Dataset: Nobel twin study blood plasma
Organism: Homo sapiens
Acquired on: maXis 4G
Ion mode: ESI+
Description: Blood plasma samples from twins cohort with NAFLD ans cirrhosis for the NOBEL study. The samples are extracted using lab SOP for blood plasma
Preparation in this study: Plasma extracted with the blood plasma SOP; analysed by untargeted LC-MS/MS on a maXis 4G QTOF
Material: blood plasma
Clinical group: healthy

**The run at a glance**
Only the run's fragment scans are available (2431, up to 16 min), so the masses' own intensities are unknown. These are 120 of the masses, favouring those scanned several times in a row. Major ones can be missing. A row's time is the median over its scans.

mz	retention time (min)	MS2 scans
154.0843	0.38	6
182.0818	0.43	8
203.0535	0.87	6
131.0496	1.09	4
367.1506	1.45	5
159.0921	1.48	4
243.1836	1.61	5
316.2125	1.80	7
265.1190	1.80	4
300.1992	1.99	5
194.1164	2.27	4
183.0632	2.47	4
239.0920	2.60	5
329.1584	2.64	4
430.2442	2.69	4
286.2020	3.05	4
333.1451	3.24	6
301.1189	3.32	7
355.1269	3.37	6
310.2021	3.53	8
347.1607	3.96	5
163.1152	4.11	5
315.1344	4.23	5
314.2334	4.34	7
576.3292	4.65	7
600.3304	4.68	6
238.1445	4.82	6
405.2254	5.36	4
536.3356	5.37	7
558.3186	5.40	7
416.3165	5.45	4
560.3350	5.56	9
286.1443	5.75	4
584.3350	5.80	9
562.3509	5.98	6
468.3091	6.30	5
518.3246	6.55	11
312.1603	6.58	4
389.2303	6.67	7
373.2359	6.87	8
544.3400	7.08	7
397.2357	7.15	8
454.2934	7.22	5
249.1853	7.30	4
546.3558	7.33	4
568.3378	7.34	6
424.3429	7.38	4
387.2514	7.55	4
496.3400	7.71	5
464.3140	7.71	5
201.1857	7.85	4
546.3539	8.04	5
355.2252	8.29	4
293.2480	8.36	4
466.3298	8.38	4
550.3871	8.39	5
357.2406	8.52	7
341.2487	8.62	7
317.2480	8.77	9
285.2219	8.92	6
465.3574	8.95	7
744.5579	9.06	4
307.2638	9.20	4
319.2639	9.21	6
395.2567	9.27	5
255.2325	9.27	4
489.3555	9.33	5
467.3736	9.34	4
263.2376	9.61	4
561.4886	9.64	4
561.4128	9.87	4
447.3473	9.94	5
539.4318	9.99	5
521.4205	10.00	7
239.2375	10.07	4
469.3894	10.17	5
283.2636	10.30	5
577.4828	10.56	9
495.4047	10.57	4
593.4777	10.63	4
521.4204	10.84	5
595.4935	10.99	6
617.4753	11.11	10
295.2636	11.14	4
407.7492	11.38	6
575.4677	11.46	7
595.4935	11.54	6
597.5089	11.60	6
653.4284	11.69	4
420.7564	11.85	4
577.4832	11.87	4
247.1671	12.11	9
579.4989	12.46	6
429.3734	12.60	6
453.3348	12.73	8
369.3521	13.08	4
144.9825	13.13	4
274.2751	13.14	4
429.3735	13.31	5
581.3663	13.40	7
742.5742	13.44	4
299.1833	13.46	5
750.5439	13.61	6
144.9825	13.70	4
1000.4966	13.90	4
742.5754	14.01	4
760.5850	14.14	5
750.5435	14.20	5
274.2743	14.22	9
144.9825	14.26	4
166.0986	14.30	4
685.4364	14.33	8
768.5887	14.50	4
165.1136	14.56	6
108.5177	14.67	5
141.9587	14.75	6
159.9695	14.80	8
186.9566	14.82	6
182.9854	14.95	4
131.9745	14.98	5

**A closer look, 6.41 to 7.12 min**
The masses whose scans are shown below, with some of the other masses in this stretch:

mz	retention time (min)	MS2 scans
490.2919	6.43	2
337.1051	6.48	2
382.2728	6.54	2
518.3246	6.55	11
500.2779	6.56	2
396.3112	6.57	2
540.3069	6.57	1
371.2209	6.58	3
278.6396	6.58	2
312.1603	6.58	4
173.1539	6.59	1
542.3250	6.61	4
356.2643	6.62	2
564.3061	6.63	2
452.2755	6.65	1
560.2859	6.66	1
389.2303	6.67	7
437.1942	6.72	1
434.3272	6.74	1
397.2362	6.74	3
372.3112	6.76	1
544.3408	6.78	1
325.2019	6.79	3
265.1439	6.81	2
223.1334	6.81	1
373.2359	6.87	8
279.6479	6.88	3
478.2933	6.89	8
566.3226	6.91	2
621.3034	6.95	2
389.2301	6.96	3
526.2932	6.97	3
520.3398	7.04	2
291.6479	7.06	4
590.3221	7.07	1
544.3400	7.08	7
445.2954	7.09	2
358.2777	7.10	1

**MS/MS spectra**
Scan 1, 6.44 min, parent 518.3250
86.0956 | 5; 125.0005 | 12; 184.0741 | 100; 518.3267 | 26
Level 3: LPC 18:3 | C26H48NO7P | [M+H]+. The chain is known only by its carbons and double bonds.
Peak assignments: 86.0956 C5H12N+; 125.0005 C2H6O4P+; 184.0741 C5H15NO4P+; 518.3267 C26H49NO7P+ (precursor)

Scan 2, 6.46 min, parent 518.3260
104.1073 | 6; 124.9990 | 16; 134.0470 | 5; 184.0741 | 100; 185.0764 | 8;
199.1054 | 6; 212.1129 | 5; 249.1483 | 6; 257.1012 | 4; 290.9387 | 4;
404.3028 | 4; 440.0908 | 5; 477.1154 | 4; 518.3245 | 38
LPC 18:3, C26H48NO7P, [M+H]+; lysophosphatidylcholine by its class-specific fragments.
Peak assignments: 104.1073 C5H14NO+; 184.0741 C5H15NO4P+; 249.1483 C15H21O3+; 518.3245 C26H49NO7P+ (precursor)

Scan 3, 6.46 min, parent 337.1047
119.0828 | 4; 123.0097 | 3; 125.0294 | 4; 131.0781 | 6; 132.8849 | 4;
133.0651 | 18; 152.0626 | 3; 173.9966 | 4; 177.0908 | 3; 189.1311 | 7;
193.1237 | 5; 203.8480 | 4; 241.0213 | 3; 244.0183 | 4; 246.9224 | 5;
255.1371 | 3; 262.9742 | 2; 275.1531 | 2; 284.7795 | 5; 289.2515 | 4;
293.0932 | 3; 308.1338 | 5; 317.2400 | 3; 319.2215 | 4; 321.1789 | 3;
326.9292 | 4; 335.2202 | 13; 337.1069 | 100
Best ion formula, uncertain: C18H18NaO5+.

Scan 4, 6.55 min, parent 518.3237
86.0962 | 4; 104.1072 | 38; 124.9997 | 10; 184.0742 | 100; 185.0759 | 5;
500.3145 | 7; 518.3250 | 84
Fragments are those of a lysophosphatidylcholine. Mass fits LPC 18:3, C26H48NO7P, as [M+H]+.
Peak assignments: 86.0962 C5H12N+; 104.1072 C5H14NO+; 124.9997 C2H6O4P+; 184.0742 C5H15NO4P+; 500.3145 C26H47NO6P+ (H2O lost); 518.3250 C26H49NO7P+ (precursor)

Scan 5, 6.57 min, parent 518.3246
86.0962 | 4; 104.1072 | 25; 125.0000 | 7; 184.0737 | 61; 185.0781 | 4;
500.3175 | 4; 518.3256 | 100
[M+H]+ of LPC 18:3, C26H48NO7P (rule-based lipid annotation).
Peak assignments: 86.0962 C5H12N+; 104.1072 C5H14NO+; 125.0000 C2H6O4P+; 184.0737 C5H15NO4P+; 518.3256 C26H49NO7P+ (precursor)

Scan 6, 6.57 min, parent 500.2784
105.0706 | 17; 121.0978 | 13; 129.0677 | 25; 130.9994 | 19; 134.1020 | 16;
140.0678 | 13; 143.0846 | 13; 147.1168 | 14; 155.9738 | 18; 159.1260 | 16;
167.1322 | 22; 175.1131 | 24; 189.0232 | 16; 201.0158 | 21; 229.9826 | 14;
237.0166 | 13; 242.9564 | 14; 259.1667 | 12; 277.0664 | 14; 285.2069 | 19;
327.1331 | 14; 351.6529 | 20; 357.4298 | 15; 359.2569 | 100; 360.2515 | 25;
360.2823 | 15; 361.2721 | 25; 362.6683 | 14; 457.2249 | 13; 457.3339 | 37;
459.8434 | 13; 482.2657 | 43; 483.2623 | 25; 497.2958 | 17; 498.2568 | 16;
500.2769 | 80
LPE 20:5, C25H42NO7P, [M+H]+; lysophosphatidylethanolamine by its class-specific fragments.
Peak assignments: 105.0706 C8H9+; 147.1168 C11H15+; 175.1131 C12H15O+; 201.0158 C4H10O7P+; 237.0166 C7H10O7P+; 285.2069 C16H29O4+; 359.2569 C23H35O3+; 457.2249 C22H36NO7P+•; 482.2657 C25H41NO6P+ (H2O lost); 500.2769 C25H43NO7P+ (precursor)

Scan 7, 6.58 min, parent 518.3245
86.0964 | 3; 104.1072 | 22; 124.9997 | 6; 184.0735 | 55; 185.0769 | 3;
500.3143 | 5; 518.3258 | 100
Level 3: LPC 18:3 | C26H48NO7P | [M+H]+. The chain is known only by its carbons and double bonds.
Peak assignments: 86.0964 C5H12N+; 104.1072 C5H14NO+; 124.9997 C2H6O4P+; 184.0735 C5H15NO4P+; 500.3143 C26H47NO6P+ (H2O lost); 518.3258 C26H49NO7P+ (precursor)

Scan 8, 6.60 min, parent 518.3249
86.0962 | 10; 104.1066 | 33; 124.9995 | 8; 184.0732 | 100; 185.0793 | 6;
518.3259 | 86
Lipid: LPC 18:3 (C26H48NO7P, [M+H]+).
Peak assignments: 86.0962 C5H12N+; 104.1066 C5H14NO+; 124.9995 C2H6O4P+; 184.0732 C5H15NO4P+; 518.3259 C26H49NO7P+ (precursor)

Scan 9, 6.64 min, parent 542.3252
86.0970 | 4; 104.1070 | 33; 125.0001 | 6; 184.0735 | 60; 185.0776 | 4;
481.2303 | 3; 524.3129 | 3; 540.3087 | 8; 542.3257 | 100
Level 3: LPC 20:5 | C28H48NO7P | [M+H]+. Double-bond position and branching are not determined.
Peak assignments: 86.0970 C5H12N+; 104.1070 C5H14NO+; 125.0001 C2H6O4P+; 184.0735 C5H15NO4P+; 524.3129 C28H47NO6P+ (H2O lost); 542.3257 C28H49NO7P+ (precursor)

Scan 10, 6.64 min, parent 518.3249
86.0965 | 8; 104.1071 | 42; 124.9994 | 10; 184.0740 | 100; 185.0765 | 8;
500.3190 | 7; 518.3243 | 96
Lipid: LPC 18:3 (C26H48NO7P, [M+H]+). Double-bond position and branching are not determined.
Peak assignments: 86.0965 C5H12N+; 104.1071 C5H14NO+; 124.9994 C2H6O4P+; 184.0740 C5H15NO4P+; 518.3243 C26H49NO7P+ (precursor)

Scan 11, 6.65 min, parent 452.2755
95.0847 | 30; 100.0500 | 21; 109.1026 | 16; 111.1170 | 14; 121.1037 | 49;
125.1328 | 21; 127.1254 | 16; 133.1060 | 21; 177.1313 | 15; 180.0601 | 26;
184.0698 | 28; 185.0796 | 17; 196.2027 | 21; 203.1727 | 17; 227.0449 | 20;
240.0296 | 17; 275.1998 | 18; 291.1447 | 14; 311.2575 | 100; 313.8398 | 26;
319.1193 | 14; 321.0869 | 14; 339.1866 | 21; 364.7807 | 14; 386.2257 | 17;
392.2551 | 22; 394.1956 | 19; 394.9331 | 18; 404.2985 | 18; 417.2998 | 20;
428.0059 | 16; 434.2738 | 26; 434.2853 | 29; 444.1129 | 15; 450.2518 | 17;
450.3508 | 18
Ion formula C21H43NO7P+; adduct and structure open. A better scan would help confirm this. Some main peaks are unassigned, so the spectrum may be mixed.

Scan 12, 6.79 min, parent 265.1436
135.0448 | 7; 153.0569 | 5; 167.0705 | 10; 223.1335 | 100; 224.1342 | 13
C15H21O4+; most likely C15H20O4 as [M+H]+. No structure assigned. A better scan would help confirm this. Confidence 0.85.
Peak assignments: 135.0448 C8H7O2+; 167.0705 C9H11O3+ (C6H10O lost); 223.1335 C13H19O3+ (C2H2O lost)

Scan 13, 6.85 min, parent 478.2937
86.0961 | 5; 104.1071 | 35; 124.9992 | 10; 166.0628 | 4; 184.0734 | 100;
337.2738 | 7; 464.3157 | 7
Ion formula C23H45NO7P+; adduct and structure open. Confidence 1.00. Class: Glycerophospholipids.
Peak assignments: 86.0961 C5H12N+; 104.1071 C5H14NO+; 124.9992 C2H6O4P+; 166.0628 C5H13NO3P+; 184.0734 C5H15NO4P+; 337.2738 C21H37O3+

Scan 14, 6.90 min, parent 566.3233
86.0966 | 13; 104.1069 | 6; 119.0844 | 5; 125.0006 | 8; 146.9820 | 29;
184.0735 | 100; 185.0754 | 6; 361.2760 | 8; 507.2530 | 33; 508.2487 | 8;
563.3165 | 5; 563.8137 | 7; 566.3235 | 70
Ion formula C28H50NNaO7P+; adduct and structure open. Confidence 1.00. Class: Glycerophospholipids.
Peak assignments: 86.0966 C5H12N+; 104.1069 C5H14NO+; 146.9820 C2H5NaO4P+; 361.2760 C23H37O3+; 566.3235 C28H50NNaO7P+ (precursor)

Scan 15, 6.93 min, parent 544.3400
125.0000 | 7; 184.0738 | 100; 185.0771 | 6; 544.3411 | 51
Lipid: LPC 20:4 (C28H50NO7P, [M+H]+).
Peak assignments: 125.0000 C2H6O4P+; 184.0738 C5H15NO4P+; 544.3411 C28H51NO7P+ (precursor)

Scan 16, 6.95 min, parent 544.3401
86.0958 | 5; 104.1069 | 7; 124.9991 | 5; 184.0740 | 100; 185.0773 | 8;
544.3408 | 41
Lipid: LPC 20:4 (C28H50NO7P, [M+H]+).
Peak assignments: 86.0958 C5H12N+; 104.1069 C5H14NO+; 124.9991 C2H6O4P+; 184.0740 C5H15NO4P+

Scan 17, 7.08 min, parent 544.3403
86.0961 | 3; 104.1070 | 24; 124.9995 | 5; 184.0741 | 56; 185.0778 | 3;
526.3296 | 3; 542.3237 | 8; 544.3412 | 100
Lipid: LPC 20:4 (C28H50NO7P, [M+H]+).
Peak assignments: 86.0961 C5H12N+; 104.1070 C5H14NO+; 124.9995 C2H6O4P+; 184.0741 C5H15NO4P+; 526.3296 C28H49NO6P+ (H2O lost); 544.3412 C28H51NO7P+ (precursor)

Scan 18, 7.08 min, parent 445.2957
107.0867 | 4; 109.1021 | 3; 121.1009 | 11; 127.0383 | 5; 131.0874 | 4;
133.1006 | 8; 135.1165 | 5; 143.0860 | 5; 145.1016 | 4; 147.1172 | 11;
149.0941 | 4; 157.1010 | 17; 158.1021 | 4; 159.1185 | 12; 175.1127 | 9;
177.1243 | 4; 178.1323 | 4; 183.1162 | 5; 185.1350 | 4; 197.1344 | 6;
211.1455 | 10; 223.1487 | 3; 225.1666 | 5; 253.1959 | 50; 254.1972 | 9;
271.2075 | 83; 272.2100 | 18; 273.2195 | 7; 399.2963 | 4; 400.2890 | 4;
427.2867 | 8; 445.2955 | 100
C27H41O5+; most likely C27H40O5 as [M+H]+. No structure assigned. Confidence 0.95. Class: Steroids and steroid derivatives.
Peak assignments: 107.0867 C8H11+; 109.1021 C8H13+; 121.1009 C9H13+; 127.0383 C6H7O3+; 133.1006 C10H13+; 135.1165 C10H15+; 143.0860 C11H11+; 145.1016 C11H13+; 147.1172 C11H15+; 157.1010 C12H13+; 175.1127 C12H15O+; 223.1487 C17H19+; 253.1959 C19H25+; 271.2075 C19H27O+; 427.2867 C27H39O4+ (H2O lost); 445.2955 C27H41O5+ (precursor)

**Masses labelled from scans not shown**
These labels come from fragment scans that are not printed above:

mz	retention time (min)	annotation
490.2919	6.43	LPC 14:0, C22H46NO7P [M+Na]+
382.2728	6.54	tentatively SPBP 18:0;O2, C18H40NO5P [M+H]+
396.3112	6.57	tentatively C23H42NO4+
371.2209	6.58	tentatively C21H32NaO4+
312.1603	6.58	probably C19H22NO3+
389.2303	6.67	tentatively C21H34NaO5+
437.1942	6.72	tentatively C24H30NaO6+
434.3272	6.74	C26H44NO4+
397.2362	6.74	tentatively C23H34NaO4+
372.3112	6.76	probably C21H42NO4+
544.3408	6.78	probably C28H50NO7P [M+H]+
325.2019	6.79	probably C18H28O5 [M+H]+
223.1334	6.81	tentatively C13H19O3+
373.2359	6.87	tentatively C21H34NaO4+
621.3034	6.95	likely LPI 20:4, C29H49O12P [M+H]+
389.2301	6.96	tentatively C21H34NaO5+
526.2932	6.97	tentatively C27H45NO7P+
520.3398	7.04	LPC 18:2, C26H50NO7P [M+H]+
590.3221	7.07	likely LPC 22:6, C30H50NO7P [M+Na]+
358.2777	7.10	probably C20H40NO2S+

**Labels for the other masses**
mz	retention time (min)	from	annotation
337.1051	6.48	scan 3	tentatively C18H18NaO5+
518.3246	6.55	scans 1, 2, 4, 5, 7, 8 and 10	LPC 18:3, C26H48NO7P [M+H]+
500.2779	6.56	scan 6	LPE 20:5, C25H42NO7P [M+H]+
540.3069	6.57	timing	probably [M+Na]+ of the molecule that gives 518.3246 (LPC 18:3)
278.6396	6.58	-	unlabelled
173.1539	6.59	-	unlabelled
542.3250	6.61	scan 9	LPC 20:5, C28H48NO7P [M+H]+
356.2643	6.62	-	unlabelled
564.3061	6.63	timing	probably [M+Na]+ of the molecule that gives 542.3250 (LPC 20:5)
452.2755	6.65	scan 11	probably C21H43NO7P+ (the spectrum may be mixed)
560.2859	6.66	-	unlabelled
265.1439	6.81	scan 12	probably C15H20O4 [M+H]+
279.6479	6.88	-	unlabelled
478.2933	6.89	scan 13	C23H45NO7P+
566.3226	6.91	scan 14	C28H50NNaO7P+
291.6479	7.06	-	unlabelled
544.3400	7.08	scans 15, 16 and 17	LPC 20:4, C28H50NO7P [M+H]+
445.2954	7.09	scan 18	probably C27H40O5 [M+H]+

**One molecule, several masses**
- At 6.55 min, 2 masses probably come from one molecule, LPC 18:3 (C26H48NO7P): 518.3246 [M+H]+ and 540.3069 [M+Na]+.
- At 6.61 min, 2 masses probably come from one molecule, LPC 20:5 (C28H48NO7P): 542.3250 [M+H]+ and 564.3061 [M+Na]+.